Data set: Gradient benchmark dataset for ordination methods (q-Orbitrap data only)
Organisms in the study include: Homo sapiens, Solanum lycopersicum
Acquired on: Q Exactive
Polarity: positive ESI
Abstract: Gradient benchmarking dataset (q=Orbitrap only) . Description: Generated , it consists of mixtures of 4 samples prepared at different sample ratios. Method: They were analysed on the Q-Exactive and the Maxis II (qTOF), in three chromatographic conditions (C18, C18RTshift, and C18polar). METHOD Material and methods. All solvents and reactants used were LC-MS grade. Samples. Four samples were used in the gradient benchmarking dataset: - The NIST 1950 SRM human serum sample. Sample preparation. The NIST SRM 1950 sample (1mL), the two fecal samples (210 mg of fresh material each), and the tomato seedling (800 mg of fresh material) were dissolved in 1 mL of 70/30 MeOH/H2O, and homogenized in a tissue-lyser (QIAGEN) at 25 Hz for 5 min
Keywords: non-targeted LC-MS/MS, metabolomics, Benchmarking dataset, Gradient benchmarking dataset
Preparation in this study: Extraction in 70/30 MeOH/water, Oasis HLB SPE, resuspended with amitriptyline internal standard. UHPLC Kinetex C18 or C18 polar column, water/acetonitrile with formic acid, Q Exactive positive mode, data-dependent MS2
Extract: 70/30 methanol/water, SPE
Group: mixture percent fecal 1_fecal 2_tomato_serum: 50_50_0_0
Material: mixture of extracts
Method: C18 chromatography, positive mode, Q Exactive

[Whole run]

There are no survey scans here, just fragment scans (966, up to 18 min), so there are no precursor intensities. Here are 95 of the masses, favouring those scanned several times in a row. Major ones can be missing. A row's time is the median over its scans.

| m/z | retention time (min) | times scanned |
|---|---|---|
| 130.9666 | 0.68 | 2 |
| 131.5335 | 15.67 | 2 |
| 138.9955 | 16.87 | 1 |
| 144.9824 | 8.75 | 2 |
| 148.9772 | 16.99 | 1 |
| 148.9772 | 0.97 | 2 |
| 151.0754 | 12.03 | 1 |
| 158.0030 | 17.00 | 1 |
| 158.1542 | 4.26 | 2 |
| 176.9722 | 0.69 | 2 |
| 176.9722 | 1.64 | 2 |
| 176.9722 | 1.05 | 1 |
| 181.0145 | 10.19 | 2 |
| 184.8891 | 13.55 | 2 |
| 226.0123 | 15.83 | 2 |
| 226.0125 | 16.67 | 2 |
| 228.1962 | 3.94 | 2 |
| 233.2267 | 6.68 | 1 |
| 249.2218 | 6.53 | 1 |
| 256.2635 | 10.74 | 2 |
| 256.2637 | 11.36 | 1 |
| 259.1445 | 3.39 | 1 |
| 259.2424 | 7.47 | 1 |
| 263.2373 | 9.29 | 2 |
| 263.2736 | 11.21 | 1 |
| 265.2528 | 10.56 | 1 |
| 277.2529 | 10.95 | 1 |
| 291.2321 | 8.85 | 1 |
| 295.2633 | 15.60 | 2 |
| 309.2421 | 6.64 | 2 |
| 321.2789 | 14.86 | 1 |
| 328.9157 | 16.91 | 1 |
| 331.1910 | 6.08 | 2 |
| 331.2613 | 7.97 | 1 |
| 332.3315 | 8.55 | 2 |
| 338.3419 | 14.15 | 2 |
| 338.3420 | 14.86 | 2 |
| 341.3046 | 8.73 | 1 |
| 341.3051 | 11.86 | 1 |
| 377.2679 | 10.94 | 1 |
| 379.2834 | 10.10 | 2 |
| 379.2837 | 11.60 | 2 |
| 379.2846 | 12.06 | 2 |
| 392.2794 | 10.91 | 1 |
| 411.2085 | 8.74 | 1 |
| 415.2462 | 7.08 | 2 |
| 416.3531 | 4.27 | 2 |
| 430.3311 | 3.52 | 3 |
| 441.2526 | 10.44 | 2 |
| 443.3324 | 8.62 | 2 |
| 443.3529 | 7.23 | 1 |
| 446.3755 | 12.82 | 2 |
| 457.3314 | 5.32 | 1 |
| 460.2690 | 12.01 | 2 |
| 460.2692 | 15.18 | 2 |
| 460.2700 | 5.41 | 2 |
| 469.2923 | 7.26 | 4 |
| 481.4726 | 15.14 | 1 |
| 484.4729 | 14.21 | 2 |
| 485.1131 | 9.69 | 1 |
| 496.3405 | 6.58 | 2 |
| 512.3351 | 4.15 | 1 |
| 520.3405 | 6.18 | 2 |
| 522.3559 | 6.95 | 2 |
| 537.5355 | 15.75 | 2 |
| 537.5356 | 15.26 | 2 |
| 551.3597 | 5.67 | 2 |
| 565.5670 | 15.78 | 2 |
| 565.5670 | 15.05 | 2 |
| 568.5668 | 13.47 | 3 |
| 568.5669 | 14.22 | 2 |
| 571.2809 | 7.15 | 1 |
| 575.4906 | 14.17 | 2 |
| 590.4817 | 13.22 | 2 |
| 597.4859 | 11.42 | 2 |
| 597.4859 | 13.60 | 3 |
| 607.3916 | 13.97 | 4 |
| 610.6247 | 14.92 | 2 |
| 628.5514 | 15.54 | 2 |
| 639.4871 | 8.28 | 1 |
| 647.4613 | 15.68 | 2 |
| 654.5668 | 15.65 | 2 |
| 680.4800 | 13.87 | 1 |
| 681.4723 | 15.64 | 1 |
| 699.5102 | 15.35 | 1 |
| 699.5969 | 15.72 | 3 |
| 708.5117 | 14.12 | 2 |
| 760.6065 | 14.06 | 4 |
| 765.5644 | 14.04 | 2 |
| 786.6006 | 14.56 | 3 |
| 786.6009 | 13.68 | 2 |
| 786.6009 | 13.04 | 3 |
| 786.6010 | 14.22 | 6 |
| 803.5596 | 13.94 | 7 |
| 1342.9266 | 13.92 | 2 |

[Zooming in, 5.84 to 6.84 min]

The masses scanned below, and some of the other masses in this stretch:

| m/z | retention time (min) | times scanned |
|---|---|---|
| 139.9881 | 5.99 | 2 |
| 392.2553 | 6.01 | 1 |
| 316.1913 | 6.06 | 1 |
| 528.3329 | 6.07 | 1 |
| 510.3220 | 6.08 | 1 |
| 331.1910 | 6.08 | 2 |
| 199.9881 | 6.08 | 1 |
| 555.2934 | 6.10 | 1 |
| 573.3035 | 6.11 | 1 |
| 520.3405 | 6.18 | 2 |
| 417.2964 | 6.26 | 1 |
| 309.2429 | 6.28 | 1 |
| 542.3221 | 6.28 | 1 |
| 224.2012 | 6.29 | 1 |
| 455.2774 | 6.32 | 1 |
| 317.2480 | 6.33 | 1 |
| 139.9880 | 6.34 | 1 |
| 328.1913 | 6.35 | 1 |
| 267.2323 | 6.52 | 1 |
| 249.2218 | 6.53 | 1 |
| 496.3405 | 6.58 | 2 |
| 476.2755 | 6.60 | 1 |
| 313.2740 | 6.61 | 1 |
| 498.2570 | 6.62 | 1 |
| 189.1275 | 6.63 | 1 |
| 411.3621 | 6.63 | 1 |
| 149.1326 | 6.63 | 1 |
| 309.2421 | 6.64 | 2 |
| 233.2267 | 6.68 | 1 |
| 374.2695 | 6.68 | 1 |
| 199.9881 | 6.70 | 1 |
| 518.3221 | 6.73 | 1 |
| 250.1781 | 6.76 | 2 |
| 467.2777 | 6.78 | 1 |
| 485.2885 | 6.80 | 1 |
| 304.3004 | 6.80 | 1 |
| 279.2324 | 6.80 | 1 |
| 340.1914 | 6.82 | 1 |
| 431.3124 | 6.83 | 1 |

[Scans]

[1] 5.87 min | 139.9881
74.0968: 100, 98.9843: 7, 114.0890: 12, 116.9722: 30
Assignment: Reads as inorganic or metal-containing ion. A better scan would help confirm this.

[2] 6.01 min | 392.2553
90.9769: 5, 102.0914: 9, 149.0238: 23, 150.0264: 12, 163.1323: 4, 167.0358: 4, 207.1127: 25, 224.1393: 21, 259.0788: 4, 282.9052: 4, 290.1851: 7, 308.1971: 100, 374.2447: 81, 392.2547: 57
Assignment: Likely formula C21H33N3O4 ([M+H]+, ion C21H34N3O4+).
Possible structures for C21H33N3O4 [M+H]+ (probability):
  CC(C)(C)C(=O)Nc1cc(NC(=O)C(C)(C)C)c(O)c(NC(=O)C(C)(C)C)c1 (in silico) (0.04)
  CC(C)CC(=O)Nc1cc(NC(=O)CC(C)C)c(O)c(NC(=O)CC(C)C)c1 (in silico) (0.04)
  CCCCC(=O)Nc1cc(NC(=O)CCCC)c(O)c(NC(=O)CCCC)c1 (in silico) (0.03)
  not listed (0.89)
Peak assignments:
  102.0914 = C5H12NO+
  149.0238 = C8H5O3+
  207.1127 = C11H15N2O2+
  224.1393 = C11H18N3O2+
  308.1971 = C16H26N3O3+ loss of C5H8O
  374.2447 = C21H32N3O3+ loss of H2O
  392.2547 = precursor

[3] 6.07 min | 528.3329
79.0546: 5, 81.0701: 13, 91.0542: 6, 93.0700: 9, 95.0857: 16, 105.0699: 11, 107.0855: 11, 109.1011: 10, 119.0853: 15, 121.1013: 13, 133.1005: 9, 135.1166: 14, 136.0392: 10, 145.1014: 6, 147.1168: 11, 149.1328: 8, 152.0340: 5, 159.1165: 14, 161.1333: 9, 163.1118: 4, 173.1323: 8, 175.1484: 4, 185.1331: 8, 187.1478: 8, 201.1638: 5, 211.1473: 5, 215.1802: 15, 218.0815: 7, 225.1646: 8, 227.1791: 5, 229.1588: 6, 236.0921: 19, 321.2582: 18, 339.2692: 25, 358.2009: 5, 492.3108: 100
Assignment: Likely formula C31H45NO6 ([M+H]+, ion C31H46NO6+). Class: Steroids and steroid derivatives.
Possible structures for C31H45NO6 [M+H]+ (probability):
  CC(CCC(=O)Nc1ccc(O)c(C(=O)O)c1)C1CCC2C3CCC4CC(O)CCC4(C)C3CC(O)C12C (in silico) (0.15)
  CC(CCC(=O)Nc1ccc(O)c(C(=O)O)c1)C1CCC2C3C(O)CC4CC(O)CCC4(C)C3CCC12C (0.06)
  not listed (0.79)
Peak assignments:
  79.0546 = C6H7+
  81.0701 = C6H9+
  91.0542 = C7H7+
  93.0700 = C7H9+
  95.0857 = C7H11+
  105.0699 = C8H9+
  107.0855 = C8H11+
  109.1011 = C8H13+
  119.0853 = C9H11+
  121.1013 = C9H13+
  133.1005 = C10H13+
  135.1166 = C10H15+
  136.0392 = C7H6NO2+
  145.1014 = C11H13+
  147.1168 = C11H15+
  149.1328 = C11H17+
  152.0340 = C7H6NO3+
  159.1165 = C12H15+
  161.1333 = C12H17+
  163.1118 = C11H15O+
  173.1323 = C13H17+
  175.1484 = C13H19+
  185.1331 = C14H17+
  187.1478 = C14H19+
  201.1638 = C15H21+
  211.1473 = C16H19+
  215.1802 = C16H23+
  218.0815 = C12H12NO3+
  225.1646 = C17H21+
  227.1791 = C17H23+
  229.1588 = C16H21O+
  236.0921 = C12H14NO4+
  321.2582 = C24H33+
  339.2692 = C24H35O+
  358.2009 = C21H28NO4+
  492.3108 = C31H42NO4+ loss of 2 H2O

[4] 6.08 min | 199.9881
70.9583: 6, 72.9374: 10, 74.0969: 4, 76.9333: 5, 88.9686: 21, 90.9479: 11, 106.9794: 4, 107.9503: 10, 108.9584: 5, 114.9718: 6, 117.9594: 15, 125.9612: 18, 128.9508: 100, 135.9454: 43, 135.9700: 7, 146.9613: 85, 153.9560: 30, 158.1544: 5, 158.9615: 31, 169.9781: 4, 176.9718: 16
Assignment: Reads as inorganic or metal-containing ion.

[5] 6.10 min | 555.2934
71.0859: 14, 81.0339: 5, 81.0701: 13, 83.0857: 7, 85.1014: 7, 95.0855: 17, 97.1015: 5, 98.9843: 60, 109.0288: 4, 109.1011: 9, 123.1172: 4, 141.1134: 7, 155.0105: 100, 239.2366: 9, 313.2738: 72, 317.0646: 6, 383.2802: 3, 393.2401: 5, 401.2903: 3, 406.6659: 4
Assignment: Likely the lipid LPI 16:0 (C25H49O12P, [M+H-H2O]+).
Peak assignments:
  71.0859 = C5H11+
  81.0339 = C5H5O+
  81.0701 = C6H9+
  83.0857 = C6H11+
  85.1014 = C6H13+
  95.0855 = C7H11+
  97.1015 = C7H13+
  98.9843 = H4O4P+
  109.0288 = C6H5O2+
  109.1011 = C8H13+
  123.1172 = C9H15+
  155.0105 = C3H8O5P+
  239.2366 = C16H31O+
  313.2738 = C19H37O3+
  317.0646 = C9H18O10P+
  393.2401 = C19H38O6P+

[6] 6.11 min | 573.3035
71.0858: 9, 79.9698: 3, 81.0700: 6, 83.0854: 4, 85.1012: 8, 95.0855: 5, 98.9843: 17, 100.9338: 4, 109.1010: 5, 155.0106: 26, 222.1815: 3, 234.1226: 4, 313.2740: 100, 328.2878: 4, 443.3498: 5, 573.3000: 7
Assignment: Appears at about the same time as scan 5, and together they fit one molecule, C25H49O12P, as [M+H-H2O]+ there and [M+H]+ here. Lipid LPI 16:0 (C25H49O12P, [M+H]+); chains and positions are not fixed.
Peak assignments:
  71.0858 = C5H11+
  81.0700 = C6H9+
  83.0854 = C6H11+
  85.1012 = C6H13+
  95.0855 = C7H11+
  98.9843 = H4O4P+
  109.1010 = C8H13+
  155.0106 = C3H8O5P+
  313.2740 = C19H37O3+
  573.3000 = precursor

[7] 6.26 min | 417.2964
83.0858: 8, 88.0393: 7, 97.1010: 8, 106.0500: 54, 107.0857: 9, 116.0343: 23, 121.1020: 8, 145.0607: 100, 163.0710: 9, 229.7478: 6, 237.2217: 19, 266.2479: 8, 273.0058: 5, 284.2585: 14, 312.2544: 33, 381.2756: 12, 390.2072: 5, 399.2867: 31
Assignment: Likely formula C21H40N2O6 ([M+H]+, ion C21H41N2O6+).
Possible structures for C21H40N2O6 [M+H]+ (probability):
  CCCCCCCCCCCCCC(O)CC(=O)NCC(=O)NC(CO)C(=O)O (in silico) (0.15)
  CC(C)CCCCCCCCCCC(O)CC(=O)NCC(=O)NC(CO)C(=O)O (in silico) (0.06)
  not listed (0.79)
Peak assignments:
  83.0858 = C6H11+
  88.0393 = C3H6NO2+
  97.1010 = C7H13+
  106.0500 = C3H8NO3+
  107.0857 = C8H11+
  116.0343 = C4H6NO3+
  121.1020 = C9H13+
  145.0607 = C5H9N2O3+
  163.0710 = C5H11N2O4+
  237.2217 = C16H29O+
  266.2479 = C17H32NO+
  284.2585 = C17H34NO2+
  312.2544 = C18H34NO3+
  381.2756 = C21H37N2O4+ loss of 2 H2O
  399.2867 = C21H39N2O5+ loss of H2O

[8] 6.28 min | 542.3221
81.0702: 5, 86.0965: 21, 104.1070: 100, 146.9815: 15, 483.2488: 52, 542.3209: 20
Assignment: Likely formula C26H50NO7P ([M+Na]+, ion C26H50NNaO7P+).
Peak assignments:
  81.0702 = C6H9+
  86.0965 = C5H12N+
  104.1070 = C5H14NO+
  146.9815 = C2H5NaO4P+
  483.2488 = C23H41NaO7P+ loss of C3H9N
  542.3209 = precursor

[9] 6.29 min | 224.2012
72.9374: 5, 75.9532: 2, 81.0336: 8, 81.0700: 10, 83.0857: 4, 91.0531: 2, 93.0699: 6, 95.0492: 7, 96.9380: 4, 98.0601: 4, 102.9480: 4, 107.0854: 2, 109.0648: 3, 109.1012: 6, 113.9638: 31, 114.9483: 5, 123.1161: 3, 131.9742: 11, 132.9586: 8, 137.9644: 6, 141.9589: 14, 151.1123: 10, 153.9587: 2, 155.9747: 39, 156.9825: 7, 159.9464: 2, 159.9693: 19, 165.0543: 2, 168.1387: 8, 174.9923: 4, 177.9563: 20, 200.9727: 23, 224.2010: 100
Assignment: Ion formula C14H26NO+; adduct and structure open. Some main peaks are unassigned, so the spectrum may be mixed.

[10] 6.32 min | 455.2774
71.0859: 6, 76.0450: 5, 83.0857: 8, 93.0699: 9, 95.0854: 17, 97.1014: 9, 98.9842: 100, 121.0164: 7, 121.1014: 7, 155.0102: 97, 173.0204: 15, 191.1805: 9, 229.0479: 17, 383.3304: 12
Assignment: A weak lead: LPG O-15:1, C21H43O8P, [M+H]+.
Peak assignments:
  71.0859 = C5H11+
  83.0857 = C6H11+
  93.0699 = C7H9+
  95.0854 = C7H11+
  97.1014 = C7H13+
  98.9842 = H4O4P+
  121.1014 = C9H13+
  155.0102 = C3H8O5P+
  173.0204 = C3H10O6P+
  191.1805 = C14H23+
  229.0479 = C6H14O7P+

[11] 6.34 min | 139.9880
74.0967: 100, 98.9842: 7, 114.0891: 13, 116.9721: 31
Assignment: Reads as inorganic or metal-containing ion. A better scan would help confirm this.

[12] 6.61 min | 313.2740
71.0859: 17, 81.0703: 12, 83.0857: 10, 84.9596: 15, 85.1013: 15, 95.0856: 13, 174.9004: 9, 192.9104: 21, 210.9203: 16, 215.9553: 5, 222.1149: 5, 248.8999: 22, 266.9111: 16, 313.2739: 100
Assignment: Ion formula C19H37O3+; adduct and structure open. A better scan would help confirm this.

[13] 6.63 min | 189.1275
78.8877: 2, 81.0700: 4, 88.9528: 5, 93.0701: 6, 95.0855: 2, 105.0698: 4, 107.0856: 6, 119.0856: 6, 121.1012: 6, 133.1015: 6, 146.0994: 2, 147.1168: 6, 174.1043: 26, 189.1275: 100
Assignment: Ion formula C13H17O+; adduct and structure open.
Peak assignments:
  81.0700 = C6H9+
  93.0701 = C7H9+ loss of C6H8O
  95.0855 = C7H11+ loss of C6H6O
  105.0698 = C8H9+ loss of C5H8O
  107.0856 = C8H11+ loss of C5H6O
  119.0856 = C9H11+ loss of C4H6O
  121.1012 = C9H13+ loss of C4H4O
  133.1015 = C10H13+ loss of C3H4O
  147.1168 = C11H15+ loss of C2H2O
  174.1043 = C12H14O+•
  189.1275 = precursor

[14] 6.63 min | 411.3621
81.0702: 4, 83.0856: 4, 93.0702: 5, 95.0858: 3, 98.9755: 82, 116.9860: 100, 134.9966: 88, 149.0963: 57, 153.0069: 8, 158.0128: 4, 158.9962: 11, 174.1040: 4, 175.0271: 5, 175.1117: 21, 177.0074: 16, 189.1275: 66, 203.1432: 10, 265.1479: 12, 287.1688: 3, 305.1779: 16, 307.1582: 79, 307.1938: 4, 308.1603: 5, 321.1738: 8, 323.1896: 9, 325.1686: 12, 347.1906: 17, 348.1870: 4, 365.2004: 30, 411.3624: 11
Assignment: Ion formula C29H47O+; adduct and structure open. A better scan would help confirm this. Some main peaks are unassigned, so the spectrum may be mixed.

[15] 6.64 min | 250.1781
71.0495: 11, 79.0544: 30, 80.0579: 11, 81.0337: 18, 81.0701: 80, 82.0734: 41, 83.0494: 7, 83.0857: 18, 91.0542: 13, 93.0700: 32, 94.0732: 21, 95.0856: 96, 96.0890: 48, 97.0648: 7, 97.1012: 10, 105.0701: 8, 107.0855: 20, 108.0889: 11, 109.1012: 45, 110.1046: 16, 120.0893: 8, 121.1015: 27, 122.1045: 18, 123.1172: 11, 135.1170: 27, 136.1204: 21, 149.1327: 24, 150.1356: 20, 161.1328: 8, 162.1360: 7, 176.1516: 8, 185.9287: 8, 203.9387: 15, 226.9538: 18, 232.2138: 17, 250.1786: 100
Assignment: Reads as inorganic or metal-containing ion. A better scan would help confirm this.

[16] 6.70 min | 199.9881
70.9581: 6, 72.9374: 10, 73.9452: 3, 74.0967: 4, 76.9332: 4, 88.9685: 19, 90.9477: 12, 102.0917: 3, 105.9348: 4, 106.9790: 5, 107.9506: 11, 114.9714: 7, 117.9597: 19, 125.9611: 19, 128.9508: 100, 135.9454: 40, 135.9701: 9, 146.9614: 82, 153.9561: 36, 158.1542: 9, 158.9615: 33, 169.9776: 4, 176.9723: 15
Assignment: Reads as inorganic or metal-containing ion.

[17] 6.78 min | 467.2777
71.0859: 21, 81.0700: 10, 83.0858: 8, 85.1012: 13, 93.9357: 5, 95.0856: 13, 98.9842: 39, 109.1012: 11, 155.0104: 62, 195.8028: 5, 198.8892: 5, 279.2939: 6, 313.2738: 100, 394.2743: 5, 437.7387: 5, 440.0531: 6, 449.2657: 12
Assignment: Best ion formula, uncertain: C22H44O8P+.
Peak assignments:
  71.0859 = C5H11+
  81.0700 = C6H9+
  83.0858 = C6H11+
  85.1012 = C6H13+
  95.0856 = C7H11+
  98.9842 = H4O4P+
  109.1012 = C8H13+
  155.0104 = C3H8O5P+
  313.2738 = C19H37O3+
  449.2657 = C22H42O7P+ loss of H2O

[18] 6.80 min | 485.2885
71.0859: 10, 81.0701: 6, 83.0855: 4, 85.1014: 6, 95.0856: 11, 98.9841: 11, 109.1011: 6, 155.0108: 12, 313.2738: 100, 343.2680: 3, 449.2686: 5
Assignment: Lipid LPG 16:0 (C22H45O9P, [M+H]+); chains and positions are not fixed.
Peak assignments:
  71.0859 = C5H11+
  81.0701 = C6H9+
  83.0855 = C6H11+
  85.1014 = C6H13+
  95.0856 = C7H11+
  98.9841 = H4O4P+
  109.1011 = C8H13+
  155.0108 = C3H8O5P+
  313.2738 = C19H37O3+

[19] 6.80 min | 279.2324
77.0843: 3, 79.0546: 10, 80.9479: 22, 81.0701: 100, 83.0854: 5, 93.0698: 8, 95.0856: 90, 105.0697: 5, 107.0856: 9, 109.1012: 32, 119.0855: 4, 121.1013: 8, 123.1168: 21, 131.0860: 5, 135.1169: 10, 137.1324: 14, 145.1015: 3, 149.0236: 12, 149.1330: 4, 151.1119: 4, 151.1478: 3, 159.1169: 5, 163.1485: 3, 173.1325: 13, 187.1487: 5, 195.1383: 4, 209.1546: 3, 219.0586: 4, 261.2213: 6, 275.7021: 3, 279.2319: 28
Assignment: Likely the lipid FA 18:3 (C18H30O2, [M+H]+).
Peak assignments:
  79.0546 = C6H7+
  81.0701 = C6H9+
  83.0854 = C6H11+
  93.0698 = C7H9+
  95.0856 = C7H11+
  105.0697 = C8H9+
  107.0856 = C8H11+
  109.1012 = C8H13+
  119.0855 = C9H11+
  121.1013 = C9H13+
  123.1168 = C9H15+
  131.0860 = C10H11+
  135.1169 = C10H15+
  137.1324 = C10H17+
  149.1330 = C11H17+
  151.1119 = C10H15O+
  261.2213 = C18H29O+ loss of H2O
  279.2319 = precursor

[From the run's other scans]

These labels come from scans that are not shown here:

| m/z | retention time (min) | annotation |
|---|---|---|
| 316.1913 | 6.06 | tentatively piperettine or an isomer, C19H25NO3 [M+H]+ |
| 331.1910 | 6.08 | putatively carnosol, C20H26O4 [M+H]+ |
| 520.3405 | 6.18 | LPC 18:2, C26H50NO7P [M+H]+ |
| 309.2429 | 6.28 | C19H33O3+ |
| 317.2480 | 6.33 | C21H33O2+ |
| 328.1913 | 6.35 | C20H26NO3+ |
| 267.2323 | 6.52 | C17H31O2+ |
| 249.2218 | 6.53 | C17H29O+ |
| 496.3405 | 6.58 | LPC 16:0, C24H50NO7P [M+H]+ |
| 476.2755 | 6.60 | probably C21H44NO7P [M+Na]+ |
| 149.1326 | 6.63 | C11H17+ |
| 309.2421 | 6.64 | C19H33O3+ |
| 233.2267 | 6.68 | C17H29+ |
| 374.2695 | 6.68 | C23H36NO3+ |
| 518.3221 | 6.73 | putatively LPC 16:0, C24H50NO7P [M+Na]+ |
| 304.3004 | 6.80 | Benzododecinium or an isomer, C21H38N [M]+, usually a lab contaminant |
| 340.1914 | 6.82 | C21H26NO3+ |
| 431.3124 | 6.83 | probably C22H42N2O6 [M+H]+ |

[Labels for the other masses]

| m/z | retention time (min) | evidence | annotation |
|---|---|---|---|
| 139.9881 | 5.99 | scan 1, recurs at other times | probably an inorganic or metal-containing ion (perhaps background, or a peak's tail) |
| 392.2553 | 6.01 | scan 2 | probably C21H33N3O4 [M+H]+ |
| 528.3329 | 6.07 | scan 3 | probably C31H45NO6 [M+H]+ |
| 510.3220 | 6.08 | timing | probably [M+H-H2O]+ of the molecule that gives 528.3329 (C31H45NO6) |
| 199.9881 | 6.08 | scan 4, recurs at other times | probably an inorganic or metal-containing ion (perhaps background, or a peak's tail) |
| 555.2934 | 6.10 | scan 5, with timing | probably [M+H-H2O]+ of the molecule that gives 573.3035 (LPI 16:0) |
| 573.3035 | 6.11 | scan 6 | LPI 16:0, C25H49O12P [M+H]+ |
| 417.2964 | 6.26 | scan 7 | probably C21H40N2O6 [M+H]+ |
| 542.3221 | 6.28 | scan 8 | probably C26H50NO7P [M+Na]+ |
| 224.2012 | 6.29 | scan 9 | probably C14H26NO+ (the spectrum may be mixed) |
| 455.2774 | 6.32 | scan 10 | tentatively LPG O-15:1, C21H43O8P [M+H]+ |
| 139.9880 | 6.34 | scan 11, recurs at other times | probably an inorganic or metal-containing ion (perhaps background, or a peak's tail) |
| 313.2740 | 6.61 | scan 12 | probably C19H37O3+ |
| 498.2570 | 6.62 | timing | probably [M+2Na-H]+ of the molecule that gives 476.2755 (C21H44NO7P) |
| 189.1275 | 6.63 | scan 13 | C13H17O+ |
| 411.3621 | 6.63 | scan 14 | probably C29H47O+ (the spectrum may be mixed) |
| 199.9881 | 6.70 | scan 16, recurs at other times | probably an inorganic or metal-containing ion (perhaps background, or a peak's tail) |
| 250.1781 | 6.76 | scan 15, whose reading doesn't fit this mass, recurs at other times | unlabelled (perhaps background, or a peak's tail) |
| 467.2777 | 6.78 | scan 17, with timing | probably [M+H-H2O]+ of the molecule that gives 485.2885 (LPG 16:0) |
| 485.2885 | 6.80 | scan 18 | LPG 16:0, C22H45O9P [M+H]+ |
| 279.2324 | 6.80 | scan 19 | likely FA 18:3, C18H30O2 [M+H]+ |

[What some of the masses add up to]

- At 6.07 min, 2 masses probably come from one molecule, C31H45NO6: 528.3329 [M+H]+ and 510.3220 [M+H-H2O]+.
- At 6.11 min, 2 masses probably come from one molecule, LPI 16:0 (C25H49O12P): 573.3035 [M+H]+ and 555.2934 [M+H-H2O]+.
- At 6.60 min, 2 masses probably come from one molecule, C21H44NO7P: 476.2755 [M+Na]+ and 498.2570 [M+2Na-H]+.
- At 6.80 min, 2 masses probably come from one molecule, LPG 16:0 (C22H45O9P): 485.2885 [M+H]+ and 467.2777 [M+H-H2O]+.